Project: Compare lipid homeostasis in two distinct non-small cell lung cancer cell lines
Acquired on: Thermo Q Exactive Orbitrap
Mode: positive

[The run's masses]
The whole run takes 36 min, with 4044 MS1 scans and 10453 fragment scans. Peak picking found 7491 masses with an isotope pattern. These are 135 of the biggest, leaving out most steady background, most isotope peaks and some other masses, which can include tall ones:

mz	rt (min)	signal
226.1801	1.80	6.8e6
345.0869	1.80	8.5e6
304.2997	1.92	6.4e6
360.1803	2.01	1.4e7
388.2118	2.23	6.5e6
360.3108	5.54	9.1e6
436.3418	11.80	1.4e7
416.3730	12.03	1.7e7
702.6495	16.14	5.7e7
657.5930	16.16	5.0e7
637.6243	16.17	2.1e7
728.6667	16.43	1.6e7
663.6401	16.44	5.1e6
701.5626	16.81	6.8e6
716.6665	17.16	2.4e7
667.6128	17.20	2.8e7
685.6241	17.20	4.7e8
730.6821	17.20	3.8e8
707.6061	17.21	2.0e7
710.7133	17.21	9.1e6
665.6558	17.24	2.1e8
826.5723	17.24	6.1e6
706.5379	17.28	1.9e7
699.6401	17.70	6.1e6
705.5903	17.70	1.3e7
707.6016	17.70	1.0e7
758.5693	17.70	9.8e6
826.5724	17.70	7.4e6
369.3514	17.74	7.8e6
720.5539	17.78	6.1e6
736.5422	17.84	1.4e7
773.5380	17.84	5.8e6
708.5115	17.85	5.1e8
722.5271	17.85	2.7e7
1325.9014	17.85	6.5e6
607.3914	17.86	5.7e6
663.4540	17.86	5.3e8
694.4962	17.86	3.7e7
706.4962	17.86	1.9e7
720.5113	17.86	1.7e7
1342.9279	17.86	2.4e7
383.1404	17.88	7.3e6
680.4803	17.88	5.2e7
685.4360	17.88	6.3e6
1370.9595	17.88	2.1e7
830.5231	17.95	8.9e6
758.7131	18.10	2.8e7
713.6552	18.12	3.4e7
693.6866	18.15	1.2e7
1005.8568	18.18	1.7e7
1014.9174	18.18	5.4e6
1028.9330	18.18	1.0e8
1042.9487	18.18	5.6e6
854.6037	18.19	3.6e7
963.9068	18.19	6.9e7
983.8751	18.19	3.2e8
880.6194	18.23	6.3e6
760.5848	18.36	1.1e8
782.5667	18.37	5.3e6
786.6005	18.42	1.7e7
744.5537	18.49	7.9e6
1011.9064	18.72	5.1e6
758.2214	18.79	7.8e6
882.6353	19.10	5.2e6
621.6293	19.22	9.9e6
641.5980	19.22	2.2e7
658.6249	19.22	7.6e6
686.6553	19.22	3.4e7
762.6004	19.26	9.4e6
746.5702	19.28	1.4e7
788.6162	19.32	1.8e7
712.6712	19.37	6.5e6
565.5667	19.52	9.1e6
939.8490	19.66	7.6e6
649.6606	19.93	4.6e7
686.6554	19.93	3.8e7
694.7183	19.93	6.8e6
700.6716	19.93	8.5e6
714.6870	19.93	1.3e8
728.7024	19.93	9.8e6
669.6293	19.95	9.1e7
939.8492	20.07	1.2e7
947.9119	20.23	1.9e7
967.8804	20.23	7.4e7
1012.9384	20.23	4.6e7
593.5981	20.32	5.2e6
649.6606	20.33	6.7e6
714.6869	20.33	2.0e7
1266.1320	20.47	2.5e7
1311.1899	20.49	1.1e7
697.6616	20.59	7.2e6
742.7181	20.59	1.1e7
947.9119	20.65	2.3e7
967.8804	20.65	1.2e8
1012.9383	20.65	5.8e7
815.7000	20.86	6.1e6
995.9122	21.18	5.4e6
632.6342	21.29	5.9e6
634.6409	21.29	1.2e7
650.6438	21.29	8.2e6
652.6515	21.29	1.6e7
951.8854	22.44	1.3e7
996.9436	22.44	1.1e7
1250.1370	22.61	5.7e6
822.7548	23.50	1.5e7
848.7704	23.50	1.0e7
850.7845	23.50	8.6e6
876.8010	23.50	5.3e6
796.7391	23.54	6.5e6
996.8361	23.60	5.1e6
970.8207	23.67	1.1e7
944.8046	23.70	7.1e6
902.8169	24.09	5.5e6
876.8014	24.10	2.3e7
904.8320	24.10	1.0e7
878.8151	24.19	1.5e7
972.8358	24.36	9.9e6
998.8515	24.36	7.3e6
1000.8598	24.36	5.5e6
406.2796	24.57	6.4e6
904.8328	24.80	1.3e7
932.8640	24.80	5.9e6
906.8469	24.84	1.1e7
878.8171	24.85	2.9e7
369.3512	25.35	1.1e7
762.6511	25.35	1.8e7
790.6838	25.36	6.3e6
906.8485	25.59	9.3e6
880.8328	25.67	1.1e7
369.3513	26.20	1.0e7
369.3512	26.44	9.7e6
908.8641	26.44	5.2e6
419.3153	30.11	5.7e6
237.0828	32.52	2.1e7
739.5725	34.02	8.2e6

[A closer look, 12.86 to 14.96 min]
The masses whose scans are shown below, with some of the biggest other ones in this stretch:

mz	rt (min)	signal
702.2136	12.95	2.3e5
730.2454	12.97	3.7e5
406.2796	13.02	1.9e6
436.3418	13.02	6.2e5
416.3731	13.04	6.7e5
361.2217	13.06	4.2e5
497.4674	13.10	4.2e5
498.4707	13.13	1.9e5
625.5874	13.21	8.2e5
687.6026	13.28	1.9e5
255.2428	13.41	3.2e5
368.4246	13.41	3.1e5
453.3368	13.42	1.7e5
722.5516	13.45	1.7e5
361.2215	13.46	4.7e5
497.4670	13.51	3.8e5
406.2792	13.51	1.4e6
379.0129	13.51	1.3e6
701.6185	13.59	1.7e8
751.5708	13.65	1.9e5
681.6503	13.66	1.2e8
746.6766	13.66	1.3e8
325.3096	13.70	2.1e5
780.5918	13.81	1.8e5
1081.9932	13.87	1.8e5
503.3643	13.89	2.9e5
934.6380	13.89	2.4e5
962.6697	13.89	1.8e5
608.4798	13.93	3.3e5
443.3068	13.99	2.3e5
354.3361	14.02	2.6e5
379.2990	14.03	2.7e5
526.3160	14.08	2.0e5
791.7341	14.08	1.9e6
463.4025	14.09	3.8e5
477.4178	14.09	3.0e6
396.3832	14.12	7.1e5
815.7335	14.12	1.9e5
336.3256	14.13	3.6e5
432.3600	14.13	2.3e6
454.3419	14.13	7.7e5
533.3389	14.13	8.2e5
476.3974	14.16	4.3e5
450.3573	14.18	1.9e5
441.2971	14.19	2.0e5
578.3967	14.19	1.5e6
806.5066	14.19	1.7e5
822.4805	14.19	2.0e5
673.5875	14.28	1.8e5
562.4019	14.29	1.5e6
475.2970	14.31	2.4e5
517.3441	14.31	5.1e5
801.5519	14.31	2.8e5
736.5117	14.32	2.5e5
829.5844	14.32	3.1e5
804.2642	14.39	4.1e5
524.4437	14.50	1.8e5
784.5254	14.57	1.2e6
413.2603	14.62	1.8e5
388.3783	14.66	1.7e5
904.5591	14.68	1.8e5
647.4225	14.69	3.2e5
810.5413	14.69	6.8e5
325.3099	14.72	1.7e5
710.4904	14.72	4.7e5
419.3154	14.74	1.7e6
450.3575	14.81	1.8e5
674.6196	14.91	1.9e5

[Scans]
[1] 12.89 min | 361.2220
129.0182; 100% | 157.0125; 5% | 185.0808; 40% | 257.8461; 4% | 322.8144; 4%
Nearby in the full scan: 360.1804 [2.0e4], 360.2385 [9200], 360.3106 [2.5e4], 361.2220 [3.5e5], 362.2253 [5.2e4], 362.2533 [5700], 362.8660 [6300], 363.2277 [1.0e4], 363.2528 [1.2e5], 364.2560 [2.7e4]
[M+H]+ of C18H32O7: Tributyl citrate, CCCCOC(=O)CC(O)(CC(=O)OCCCC)C(=O)OCCCC, or an isomer much like it. Confidence 0.91. Likely class: Carboxylic acids and derivatives.
Structure candidates for C18H32O7 [M+H]+, most likely first: 0.41 Tributyl citrate, CCCCOC(=O)CC(O)(CC(=O)OCCCC)C(=O)OCCCC; 0.05 tris(2-methylpropyl) 2-hydroxypropane-1,2,3-tricarboxylate, CC(C)COC(=O)CC(O)(CC(=O)OCC(C)C)C(=O)OCC(C)C; 0.54 none of these
Assigned peaks: 185.0808 = C9H13O4+; 157.0125 = C6H5O5+; 129.0182 = C5H5O4+

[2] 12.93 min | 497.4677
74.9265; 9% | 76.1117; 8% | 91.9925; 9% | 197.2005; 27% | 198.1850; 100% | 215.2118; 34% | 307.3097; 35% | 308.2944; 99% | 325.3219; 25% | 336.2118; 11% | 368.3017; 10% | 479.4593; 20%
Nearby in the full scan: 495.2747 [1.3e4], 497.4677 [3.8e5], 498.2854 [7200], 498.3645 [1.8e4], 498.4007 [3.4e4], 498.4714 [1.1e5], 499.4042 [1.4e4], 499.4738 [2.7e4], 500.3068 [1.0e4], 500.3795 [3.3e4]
Ion C30H61N2O3+, likely [M+H]+ of C30H60N2O3; structure open. Confidence 0.98. Likely class: Fatty Acyls.
Structure candidates for C30H60N2O3 [M+H]+, most likely first: 0.48 N-[2-(decanoylamino)ethyl]-12-hydroxyoctadecanamide, CCCCCCCCCC(=O)NCCNC(=O)CCCCCCCCCCC(O)CCCCCC; 0.52 none of these
Assigned peaks: 325.3219 = C20H41N2O+; 308.2944 = C20H38NO+; 307.3097 = C20H39N2+; 215.2118 = C12H27N2O+; 198.1850 = C12H24NO+; 197.2005 = C12H25N2+

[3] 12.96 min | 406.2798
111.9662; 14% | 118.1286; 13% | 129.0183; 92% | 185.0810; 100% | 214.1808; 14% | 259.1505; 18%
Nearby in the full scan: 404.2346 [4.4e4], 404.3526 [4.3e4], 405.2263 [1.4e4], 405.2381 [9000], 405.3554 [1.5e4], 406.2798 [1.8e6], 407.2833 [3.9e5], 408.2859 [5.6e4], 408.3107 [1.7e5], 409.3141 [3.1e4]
Ion C20H40NO7+, likely [M+NH4]+ of C20H36O7; structure open. Confidence 0.97. Likely class: Carboxylic acids and derivatives.
Structure candidates for C20H36O7 [M+NH4]+, most likely first: 0.28 CCCCCCOC(=O)C(O)(CC(=O)OCCCC)CC(=O)OCCCC; 0.15 CCCCCCOC(=O)CC(O)(CC(=O)OCCCC)C(=O)OCCCC (in silico); 0.04 tributyl 2-ethoxypropane-1,2,3-tricarboxylate, CCCCOC(=O)CC(CC(=O)OCCCC)(OCC)C(=O)OCCCC; 0.53 none of these
Assigned peaks: 214.1808 = C12H24NO2+; 185.0810 = C9H13O4+; 129.0183 = C5H5O4+

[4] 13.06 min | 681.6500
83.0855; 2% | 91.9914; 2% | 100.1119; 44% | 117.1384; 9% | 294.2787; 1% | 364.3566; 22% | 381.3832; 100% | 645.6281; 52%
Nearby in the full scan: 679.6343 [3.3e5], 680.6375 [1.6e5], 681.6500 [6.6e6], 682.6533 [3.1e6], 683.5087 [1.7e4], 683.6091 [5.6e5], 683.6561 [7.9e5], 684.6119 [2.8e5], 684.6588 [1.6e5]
Ion formula C42H85N2O4+; adduct and structure open. Confidence 1.00. Likely class: Fatty Acyls.
Assigned peaks: 645.6281 = C42H81N2O2+; 381.3832 = C24H49N2O+; 364.3566 = C24H46NO+; 117.1384 = C6H17N2+; 100.1119 = C6H14N+

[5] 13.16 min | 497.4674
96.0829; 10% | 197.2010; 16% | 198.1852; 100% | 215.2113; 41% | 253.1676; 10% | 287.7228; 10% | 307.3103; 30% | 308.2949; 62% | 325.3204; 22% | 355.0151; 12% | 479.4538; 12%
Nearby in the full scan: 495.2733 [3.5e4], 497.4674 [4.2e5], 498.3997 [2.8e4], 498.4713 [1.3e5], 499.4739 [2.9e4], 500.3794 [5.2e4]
Ion C30H61N2O3+, likely [M+H]+ of C30H60N2O3; structure open. Confidence 0.97. Likely class: Fatty Acyls.
Structure candidates for C30H60N2O3 [M+H]+, most likely first: 0.48 N-[2-(decanoylamino)ethyl]-12-hydroxyoctadecanamide, CCCCCCCCCC(=O)NCCNC(=O)CCCCCCCCCCC(O)CCCCCC; 0.52 none of these
Assigned peaks: 325.3204 = C20H41N2O+; 308.2949 = C20H38NO+; 307.3103 = C20H39N2+; 215.2113 = C12H27N2O+; 198.1852 = C12H24NO+; 197.2010 = C12H25N2+

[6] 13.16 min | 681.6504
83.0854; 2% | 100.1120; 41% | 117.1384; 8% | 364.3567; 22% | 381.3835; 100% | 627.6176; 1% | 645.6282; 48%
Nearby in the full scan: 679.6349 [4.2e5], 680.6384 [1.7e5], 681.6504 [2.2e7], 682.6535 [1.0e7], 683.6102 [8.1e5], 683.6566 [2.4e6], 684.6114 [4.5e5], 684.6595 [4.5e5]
Ion formula C42H85N2O4+; adduct and structure open. Confidence 1.00. Likely class: Fatty Acyls.
Assigned peaks: 645.6282 = C42H81N2O2+; 381.3835 = C24H49N2O+; 364.3567 = C24H46NO+; 117.1384 = C6H17N2+; 100.1120 = C6H14N+

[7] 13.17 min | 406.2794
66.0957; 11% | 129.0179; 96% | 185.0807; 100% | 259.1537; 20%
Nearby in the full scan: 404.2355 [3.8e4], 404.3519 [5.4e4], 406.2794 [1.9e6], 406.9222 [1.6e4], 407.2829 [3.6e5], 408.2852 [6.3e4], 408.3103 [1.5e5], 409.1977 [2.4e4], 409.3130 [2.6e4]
Ion C20H40NO7+, likely [M+NH4]+ of C20H36O7; structure open. Confidence 0.99. Likely class: Carboxylic acids and derivatives.
Structure candidates for C20H36O7 [M+NH4]+, most likely first: 0.28 CCCCCCOC(=O)C(O)(CC(=O)OCCCC)CC(=O)OCCCC; 0.15 CCCCCCOC(=O)CC(O)(CC(=O)OCCCC)C(=O)OCCCC (in silico); 0.04 tributyl 2-ethoxypropane-1,2,3-tricarboxylate, CCCCOC(=O)CC(CC(=O)OCCCC)(OCC)C(=O)OCCCC; 0.53 none of these
Assigned peaks: 259.1537 = C13H23O5+; 185.0807 = C9H13O4+; 129.0179 = C5H5O4+

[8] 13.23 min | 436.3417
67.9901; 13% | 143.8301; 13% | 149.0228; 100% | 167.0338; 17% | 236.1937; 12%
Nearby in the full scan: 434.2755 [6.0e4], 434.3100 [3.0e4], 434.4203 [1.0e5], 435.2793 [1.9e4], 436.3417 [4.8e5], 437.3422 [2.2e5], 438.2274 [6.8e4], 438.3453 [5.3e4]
Ion formula C26H46NO4+; adduct and structure open. Confidence 0.93. Likely class: Benzene and substituted derivatives.
Structure candidates for C26H42O4 [M+NH4]+, most likely first: 0.27 Dinonyl phthalate, CCCCCCCCCOC(=O)c1ccccc1C(=O)OCCCCCCCCC; 0.07 2-octadecoxycarbonylbenzoic acid, CCCCCCCCCCCCCCCCCCOC(=O)c1ccccc1C(=O)O; 0.05 Octyl decyl phthalate, CCCCCCCCCCOC(=O)c1ccccc1C(=O)OCCCCCCCC; 0.04 2-(16-methylheptadecan-7-yloxycarbonyl)benzoic acid, CCCCCCC(CCCCCCCCC(C)C)OC(=O)c1ccccc1C(=O)O; 0.04 2-octadecan-5-yloxycarbonylbenzoic acid, CCCCCCCCCCCCCC(CCCC)OC(=O)c1ccccc1C(=O)O; 0.53 none of these
Assigned peaks: 167.0338 = C8H7O4+; 149.0228 = C8H5O3+; 67.9901 = C3O2+•

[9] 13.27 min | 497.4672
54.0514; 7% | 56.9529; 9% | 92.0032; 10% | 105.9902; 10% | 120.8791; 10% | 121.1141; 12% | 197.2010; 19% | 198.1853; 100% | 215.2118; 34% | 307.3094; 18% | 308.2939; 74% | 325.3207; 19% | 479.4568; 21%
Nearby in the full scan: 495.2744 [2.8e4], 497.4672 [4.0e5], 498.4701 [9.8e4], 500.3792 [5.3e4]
Ion C30H61N2O3+, likely [M+H]+ of C30H60N2O3; structure open. Confidence 0.97. Likely class: Fatty Acyls.
Structure candidates for C30H60N2O3 [M+H]+, most likely first: 0.48 N-[2-(decanoylamino)ethyl]-12-hydroxyoctadecanamide, CCCCCCCCCC(=O)NCCNC(=O)CCCCCCCCCCC(O)CCCCCC; 0.52 none of these
Assigned peaks: 479.4568 = C30H59N2O2+; 325.3207 = C20H41N2O+; 308.2939 = C20H38NO+; 307.3094 = C20H39N2+; 215.2118 = C12H27N2O+; 198.1853 = C12H24NO+; 197.2010 = C12H25N2+

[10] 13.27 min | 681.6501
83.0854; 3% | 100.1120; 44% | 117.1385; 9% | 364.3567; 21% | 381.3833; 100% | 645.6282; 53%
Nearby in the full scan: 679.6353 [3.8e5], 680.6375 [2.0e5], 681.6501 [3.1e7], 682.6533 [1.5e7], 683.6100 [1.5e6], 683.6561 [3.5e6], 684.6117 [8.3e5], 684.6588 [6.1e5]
Ion formula C42H85N2O4+; adduct and structure open. Confidence 1.00. Likely class: Fatty Acyls.
Assigned peaks: 645.6282 = C42H81N2O2+; 381.3833 = C24H49N2O+; 364.3567 = C24H46NO+; 117.1385 = C6H17N2+; 100.1120 = C6H14N+

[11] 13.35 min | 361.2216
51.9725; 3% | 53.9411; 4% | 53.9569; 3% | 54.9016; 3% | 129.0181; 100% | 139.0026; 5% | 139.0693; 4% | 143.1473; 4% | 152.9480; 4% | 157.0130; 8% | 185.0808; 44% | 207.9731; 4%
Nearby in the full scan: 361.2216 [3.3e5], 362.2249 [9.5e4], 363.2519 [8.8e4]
[M+H]+ of C18H32O7: Tributyl citrate, CCCCOC(=O)CC(O)(CC(=O)OCCCC)C(=O)OCCCC, or an isomer much like it. Confidence 0.90. Likely class: Carboxylic acids and derivatives.
Structure candidates for C18H32O7 [M+H]+, most likely first: 0.40 Tributyl citrate, CCCCOC(=O)CC(O)(CC(=O)OCCCC)C(=O)OCCCC; 0.05 tris(2-methylpropyl) 2-hydroxypropane-1,2,3-tricarboxylate, CC(C)COC(=O)CC(O)(CC(=O)OCC(C)C)C(=O)OCC(C)C; 0.55 none of these
Assigned peaks: 185.0808 = C9H13O4+; 157.0130 = C6H5O5+; 129.0181 = C5H5O4+

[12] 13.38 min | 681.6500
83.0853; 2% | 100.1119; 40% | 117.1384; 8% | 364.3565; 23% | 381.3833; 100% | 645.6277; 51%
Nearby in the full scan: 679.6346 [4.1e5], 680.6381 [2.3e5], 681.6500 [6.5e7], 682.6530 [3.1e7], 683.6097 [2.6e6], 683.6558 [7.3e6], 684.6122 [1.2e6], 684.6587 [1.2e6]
Ion formula C42H85N2O4+; adduct and structure open. Confidence 1.00. Likely class: Fatty Acyls.
Assigned peaks: 645.6277 = C42H81N2O2+; 381.3833 = C24H49N2O+; 364.3565 = C24H46NO+; 117.1384 = C6H17N2+; 100.1119 = C6H14N+

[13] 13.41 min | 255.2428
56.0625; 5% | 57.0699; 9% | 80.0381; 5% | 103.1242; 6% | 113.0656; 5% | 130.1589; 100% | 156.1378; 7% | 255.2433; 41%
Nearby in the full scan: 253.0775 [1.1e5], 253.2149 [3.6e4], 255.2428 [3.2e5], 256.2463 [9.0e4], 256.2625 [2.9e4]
Ion C15H31N2O+, likely [M+H]+ of C15H30N2O; structure open. Confidence 0.97. Likely class: Organic carbonic acids and derivatives.
Structure candidates for C15H30N2O [M+H]+, most likely first: 0.32 1,1-dibutyl-3-cyclohexylurea, CCCCN(CCCC)C(=O)NC1CCCCC1; 0.17 3-cyclohexyl-1,1-bis(2-methylpropyl)urea, CC(C)CN(CC(C)C)C(=O)NC1CCCCC1; 0.51 none of these
Assigned peaks: 255.2433 = C15H31N2O+ precursor; 156.1378 = C9H18NO+; 130.1589 = C8H20N+; 57.0699 = C4H9+

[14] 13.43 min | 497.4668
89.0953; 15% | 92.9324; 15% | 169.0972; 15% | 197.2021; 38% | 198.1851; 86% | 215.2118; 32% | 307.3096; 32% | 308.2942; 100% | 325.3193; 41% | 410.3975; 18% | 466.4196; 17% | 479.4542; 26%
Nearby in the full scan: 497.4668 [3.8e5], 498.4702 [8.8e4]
Ion C30H61N2O3+, likely [M+H]+ of C30H60N2O3; structure open. Confidence 0.97. Likely class: Fatty Acyls.
Structure candidates for C30H60N2O3 [M+H]+, most likely first: 0.48 N-[2-(decanoylamino)ethyl]-12-hydroxyoctadecanamide, CCCCCCCCCC(=O)NCCNC(=O)CCCCCCCCCCC(O)CCCCCC; 0.52 none of these
Assigned peaks: 410.3975 = C26H52NO2+; 308.2942 = C20H38NO+; 307.3096 = C20H39N2+; 215.2118 = C12H27N2O+; 198.1851 = C12H24NO+; 169.0972 = C8H13N2O2+; 89.0953 = C5H13O+

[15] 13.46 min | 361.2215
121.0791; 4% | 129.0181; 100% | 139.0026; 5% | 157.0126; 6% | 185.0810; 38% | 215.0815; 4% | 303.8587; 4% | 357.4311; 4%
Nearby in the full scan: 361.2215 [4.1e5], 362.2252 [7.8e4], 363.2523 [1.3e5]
[M+H]+ of C18H32O7: Tributyl citrate, CCCCOC(=O)CC(O)(CC(=O)OCCCC)C(=O)OCCCC, or an isomer much like it. Confidence 0.91. Likely class: Carboxylic acids and derivatives.
Structure candidates for C18H32O7 [M+H]+, most likely first: 0.41 Tributyl citrate, CCCCOC(=O)CC(O)(CC(=O)OCCCC)C(=O)OCCCC; 0.05 tris(2-methylpropyl) 2-hydroxypropane-1,2,3-tricarboxylate, CC(C)COC(=O)CC(O)(CC(=O)OCC(C)C)C(=O)OCC(C)C; 0.54 none of these
Assigned peaks: 185.0810 = C9H13O4+; 157.0126 = C6H5O5+; 129.0181 = C5H5O4+

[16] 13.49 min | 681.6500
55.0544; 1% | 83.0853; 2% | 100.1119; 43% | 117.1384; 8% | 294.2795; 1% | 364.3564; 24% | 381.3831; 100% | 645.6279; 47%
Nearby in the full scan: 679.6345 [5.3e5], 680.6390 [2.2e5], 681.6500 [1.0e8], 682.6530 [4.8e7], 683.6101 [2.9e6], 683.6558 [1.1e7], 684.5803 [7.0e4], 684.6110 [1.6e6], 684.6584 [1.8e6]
Ion formula C42H85N2O4+; adduct and structure open. Confidence 1.00. Likely class: Fatty Acyls.
Assigned peaks: 645.6279 = C42H81N2O2+; 381.3831 = C24H49N2O+; 364.3564 = C24H46NO+; 117.1384 = C6H17N2+; 100.1119 = C6H14N+

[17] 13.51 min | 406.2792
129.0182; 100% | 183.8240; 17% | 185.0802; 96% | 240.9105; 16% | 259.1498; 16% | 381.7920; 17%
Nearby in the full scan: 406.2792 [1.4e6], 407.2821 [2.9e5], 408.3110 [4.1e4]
Ion C20H40NO7+, likely [M+NH4]+ of C20H36O7; structure open. Confidence 0.97. Likely class: Carboxylic acids and derivatives.
Structure candidates for C20H36O7 [M+NH4]+, most likely first: 0.28 CCCCCCOC(=O)C(O)(CC(=O)OCCCC)CC(=O)OCCCC; 0.15 CCCCCCOC(=O)CC(O)(CC(=O)OCCCC)C(=O)OCCCC (in silico); 0.04 tributyl 2-ethoxypropane-1,2,3-tricarboxylate, CCCCOC(=O)CC(CC(=O)OCCCC)(OCC)C(=O)OCCCC; 0.53 none of these
Assigned peaks: 185.0802 = C9H13O4+; 129.0182 = C5H5O4+

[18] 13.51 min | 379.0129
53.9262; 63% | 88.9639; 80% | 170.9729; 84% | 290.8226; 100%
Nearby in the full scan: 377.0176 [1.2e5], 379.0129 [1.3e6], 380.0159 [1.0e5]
Likely inorganic or metal-containing ion. Confidence 0.65.

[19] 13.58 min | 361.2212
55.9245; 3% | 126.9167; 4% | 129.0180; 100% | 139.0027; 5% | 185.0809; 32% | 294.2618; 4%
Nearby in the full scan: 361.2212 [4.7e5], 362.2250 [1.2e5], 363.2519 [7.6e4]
[M+H]+ of C18H32O7: Tributyl citrate, CCCCOC(=O)CC(O)(CC(=O)OCCCC)C(=O)OCCCC, or an isomer much like it. Confidence 0.90. Likely class: Carboxylic acids and derivatives.
Structure candidates for C18H32O7 [M+H]+, most likely first: 0.41 Tributyl citrate, CCCCOC(=O)CC(O)(CC(=O)OCCCC)C(=O)OCCCC; 0.05 tris(2-methylpropyl) 2-hydroxypropane-1,2,3-tricarboxylate, CC(C)COC(=O)CC(O)(CC(=O)OCC(C)C)C(=O)OCC(C)C; 0.54 none of these
Assigned peaks: 185.0809 = C9H13O4+; 129.0180 = C5H5O4+

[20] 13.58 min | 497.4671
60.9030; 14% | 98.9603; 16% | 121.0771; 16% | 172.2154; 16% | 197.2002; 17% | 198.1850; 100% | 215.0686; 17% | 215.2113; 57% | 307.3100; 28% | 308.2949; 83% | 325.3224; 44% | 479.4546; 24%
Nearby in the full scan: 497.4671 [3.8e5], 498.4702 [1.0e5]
Ion C30H61N2O3+, likely [M+H]+ of C30H60N2O3; structure open. Confidence 0.97. Likely class: Fatty Acyls.
Structure candidates for C30H60N2O3 [M+H]+, most likely first: 0.48 N-[2-(decanoylamino)ethyl]-12-hydroxyoctadecanamide, CCCCCCCCCC(=O)NCCNC(=O)CCCCCCCCCCC(O)CCCCCC; 0.52 none of these
Assigned peaks: 308.2949 = C20H38NO+; 307.3100 = C20H39N2+; 215.2113 = C12H27N2O+; 198.1850 = C12H24NO+; 197.2002 = C12H25N2+

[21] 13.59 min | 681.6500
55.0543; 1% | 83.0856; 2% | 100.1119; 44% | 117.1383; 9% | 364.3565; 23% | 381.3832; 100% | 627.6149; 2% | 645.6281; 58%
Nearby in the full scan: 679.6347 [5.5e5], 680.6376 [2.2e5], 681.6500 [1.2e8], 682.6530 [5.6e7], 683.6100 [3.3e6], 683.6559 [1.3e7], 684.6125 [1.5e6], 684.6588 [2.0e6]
Ion formula C42H85N2O4+; adduct and structure open. Confidence 1.00. Likely class: Fatty Acyls.
Assigned peaks: 645.6281 = C42H81N2O2+; 381.3832 = C24H49N2O+; 364.3565 = C24H46NO+; 117.1383 = C6H17N2+; 100.1119 = C6H14N+

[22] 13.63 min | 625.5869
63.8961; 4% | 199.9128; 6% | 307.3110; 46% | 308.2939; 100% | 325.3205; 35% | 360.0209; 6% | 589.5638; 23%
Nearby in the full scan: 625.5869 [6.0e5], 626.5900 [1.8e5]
Ion formula C38H77N2O4+; adduct and structure open. Confidence 0.97. Likely class: Fatty Acyls.
Assigned peaks: 589.5638 = C38H73N2O2+; 325.3205 = C20H41N2O+; 308.2939 = C20H38NO+; 307.3110 = C20H39N2+

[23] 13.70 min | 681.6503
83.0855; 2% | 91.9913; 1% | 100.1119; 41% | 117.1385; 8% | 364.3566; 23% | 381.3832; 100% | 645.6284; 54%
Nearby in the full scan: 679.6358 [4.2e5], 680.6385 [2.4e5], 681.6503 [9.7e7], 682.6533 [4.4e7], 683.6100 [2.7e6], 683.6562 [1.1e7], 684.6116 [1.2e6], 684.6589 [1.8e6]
Ion formula C42H85N2O4+; adduct and structure open. Confidence 1.00. Likely class: Fatty Acyls.
Assigned peaks: 645.6284 = C42H81N2O2+; 381.3832 = C24H49N2O+; 364.3566 = C24H46NO+; 117.1385 = C6H17N2+; 100.1119 = C6H14N+

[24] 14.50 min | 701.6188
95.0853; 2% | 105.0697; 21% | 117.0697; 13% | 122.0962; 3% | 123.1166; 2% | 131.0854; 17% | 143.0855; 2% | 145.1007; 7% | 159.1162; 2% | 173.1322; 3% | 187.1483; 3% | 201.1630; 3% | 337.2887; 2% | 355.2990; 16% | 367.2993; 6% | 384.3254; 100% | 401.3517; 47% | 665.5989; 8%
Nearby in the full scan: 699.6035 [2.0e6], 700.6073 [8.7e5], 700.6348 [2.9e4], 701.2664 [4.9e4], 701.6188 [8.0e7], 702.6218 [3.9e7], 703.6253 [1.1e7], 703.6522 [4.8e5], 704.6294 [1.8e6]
Tentatively CCCCCCC(O)CCCCCCCCCCC(=O)NCc1cccc(CNC(=O)CCCCCCCCCCC(O)CCCCCC)c1 or a related isomer (C44H80N2O4, [M+H]+). Confidence 0.54. Likely class: Fatty Acyls.
Assigned peaks: 665.5989 = C44H77N2O2+; 401.3517 = C26H45N2O+; 384.3254 = C26H42NO+; 367.2993 = C26H39O+; 355.2990 = C25H39O+; 145.1007 = C11H13+; 131.0854 = C10H11+; 117.0697 = C9H9+; 105.0697 = C8H9+

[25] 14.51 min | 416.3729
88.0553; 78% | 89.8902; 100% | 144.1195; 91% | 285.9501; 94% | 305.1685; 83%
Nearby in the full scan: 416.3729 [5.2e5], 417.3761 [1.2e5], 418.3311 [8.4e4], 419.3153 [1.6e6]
Best ion formula, uncertain: C24H50NO4+. Some main peaks are unassigned, so the spectrum may be mixed.

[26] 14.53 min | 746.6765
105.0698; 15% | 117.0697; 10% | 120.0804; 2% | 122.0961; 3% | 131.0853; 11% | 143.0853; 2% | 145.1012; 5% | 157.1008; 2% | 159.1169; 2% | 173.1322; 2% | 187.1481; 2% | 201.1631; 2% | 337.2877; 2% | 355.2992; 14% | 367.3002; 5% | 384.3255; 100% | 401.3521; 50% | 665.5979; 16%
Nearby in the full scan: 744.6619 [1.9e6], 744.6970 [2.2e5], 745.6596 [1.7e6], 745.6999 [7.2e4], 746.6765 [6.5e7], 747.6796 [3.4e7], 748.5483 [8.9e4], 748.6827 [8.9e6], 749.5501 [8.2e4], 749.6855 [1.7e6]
Low-mass fragments fit 145.1012 C11H13+, 131.0853 C10H11+, 117.0697 C9H9+, 105.0698 C8H9+. Tentative formulas, best first: C46H88N3O4+ 0.43. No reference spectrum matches.

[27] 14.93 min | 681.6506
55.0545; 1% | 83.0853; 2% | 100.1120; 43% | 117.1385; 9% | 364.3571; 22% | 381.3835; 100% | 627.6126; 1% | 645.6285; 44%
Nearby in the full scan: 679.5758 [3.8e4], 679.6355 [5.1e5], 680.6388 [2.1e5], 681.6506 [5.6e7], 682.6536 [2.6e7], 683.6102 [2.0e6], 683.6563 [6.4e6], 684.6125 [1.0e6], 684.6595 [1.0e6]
Ion formula C42H85N2O4+; adduct and structure open. Confidence 1.00. Likely class: Fatty Acyls.
Assigned peaks: 645.6285 = C42H81N2O2+; 381.3835 = C24H49N2O+; 364.3571 = C24H46NO+; 117.1385 = C6H17N2+; 100.1120 = C6H14N+

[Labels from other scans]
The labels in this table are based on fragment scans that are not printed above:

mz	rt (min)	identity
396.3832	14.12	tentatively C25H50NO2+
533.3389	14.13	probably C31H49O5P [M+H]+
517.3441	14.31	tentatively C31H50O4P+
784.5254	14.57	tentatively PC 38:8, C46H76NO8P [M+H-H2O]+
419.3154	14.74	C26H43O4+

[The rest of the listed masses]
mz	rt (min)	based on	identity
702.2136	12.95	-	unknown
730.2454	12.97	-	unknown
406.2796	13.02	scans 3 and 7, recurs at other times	probably C20H36O7 [M+NH4]+ (perhaps background, or a peak's tail)
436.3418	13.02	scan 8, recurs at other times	C26H46NO4+ (perhaps background, or a peak's tail)
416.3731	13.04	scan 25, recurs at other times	tentatively C24H50NO4+ (the spectrum may be mixed) (perhaps background, or a peak's tail)
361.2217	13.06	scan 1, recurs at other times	Tributyl citrate or an isomer, C18H32O7 [M+H]+, usually a lab contaminant (perhaps background, or a peak's tail)
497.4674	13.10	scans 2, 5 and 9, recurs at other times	probably C30H60N2O3 [M+H]+ (perhaps background, or a peak's tail)
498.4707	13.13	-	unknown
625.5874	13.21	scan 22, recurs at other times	C38H77N2O4+ (perhaps background, or a peak's tail)
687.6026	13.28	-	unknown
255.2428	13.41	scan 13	probably C15H30N2O [M+H]+
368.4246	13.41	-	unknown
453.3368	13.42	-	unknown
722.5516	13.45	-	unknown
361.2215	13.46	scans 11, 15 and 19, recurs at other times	Tributyl citrate or an isomer, C18H32O7 [M+H]+, usually a lab contaminant (perhaps background, or a peak's tail)
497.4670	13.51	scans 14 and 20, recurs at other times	probably C30H60N2O3 [M+H]+ (perhaps background, or a peak's tail)
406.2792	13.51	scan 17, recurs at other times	probably C20H36O7 [M+NH4]+ (perhaps background, or a peak's tail)
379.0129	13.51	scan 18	probably an inorganic or metal-containing ion
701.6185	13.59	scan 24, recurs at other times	tentatively CCCCCCC(O)CCCCCCCCCCC(=O)NCc1cccc(CNC(=O)CCCCCCCCCCC(O)CCCCCC)c1 or an isomer, C44H80N2O4 [M+H]+, usually a lab contaminant (perhaps background, or a peak's tail)
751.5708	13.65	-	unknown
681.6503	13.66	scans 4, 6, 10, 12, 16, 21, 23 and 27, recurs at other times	C42H85N2O4+ (perhaps background, or a peak's tail)
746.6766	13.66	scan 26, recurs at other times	unknown (perhaps background, or a peak's tail)
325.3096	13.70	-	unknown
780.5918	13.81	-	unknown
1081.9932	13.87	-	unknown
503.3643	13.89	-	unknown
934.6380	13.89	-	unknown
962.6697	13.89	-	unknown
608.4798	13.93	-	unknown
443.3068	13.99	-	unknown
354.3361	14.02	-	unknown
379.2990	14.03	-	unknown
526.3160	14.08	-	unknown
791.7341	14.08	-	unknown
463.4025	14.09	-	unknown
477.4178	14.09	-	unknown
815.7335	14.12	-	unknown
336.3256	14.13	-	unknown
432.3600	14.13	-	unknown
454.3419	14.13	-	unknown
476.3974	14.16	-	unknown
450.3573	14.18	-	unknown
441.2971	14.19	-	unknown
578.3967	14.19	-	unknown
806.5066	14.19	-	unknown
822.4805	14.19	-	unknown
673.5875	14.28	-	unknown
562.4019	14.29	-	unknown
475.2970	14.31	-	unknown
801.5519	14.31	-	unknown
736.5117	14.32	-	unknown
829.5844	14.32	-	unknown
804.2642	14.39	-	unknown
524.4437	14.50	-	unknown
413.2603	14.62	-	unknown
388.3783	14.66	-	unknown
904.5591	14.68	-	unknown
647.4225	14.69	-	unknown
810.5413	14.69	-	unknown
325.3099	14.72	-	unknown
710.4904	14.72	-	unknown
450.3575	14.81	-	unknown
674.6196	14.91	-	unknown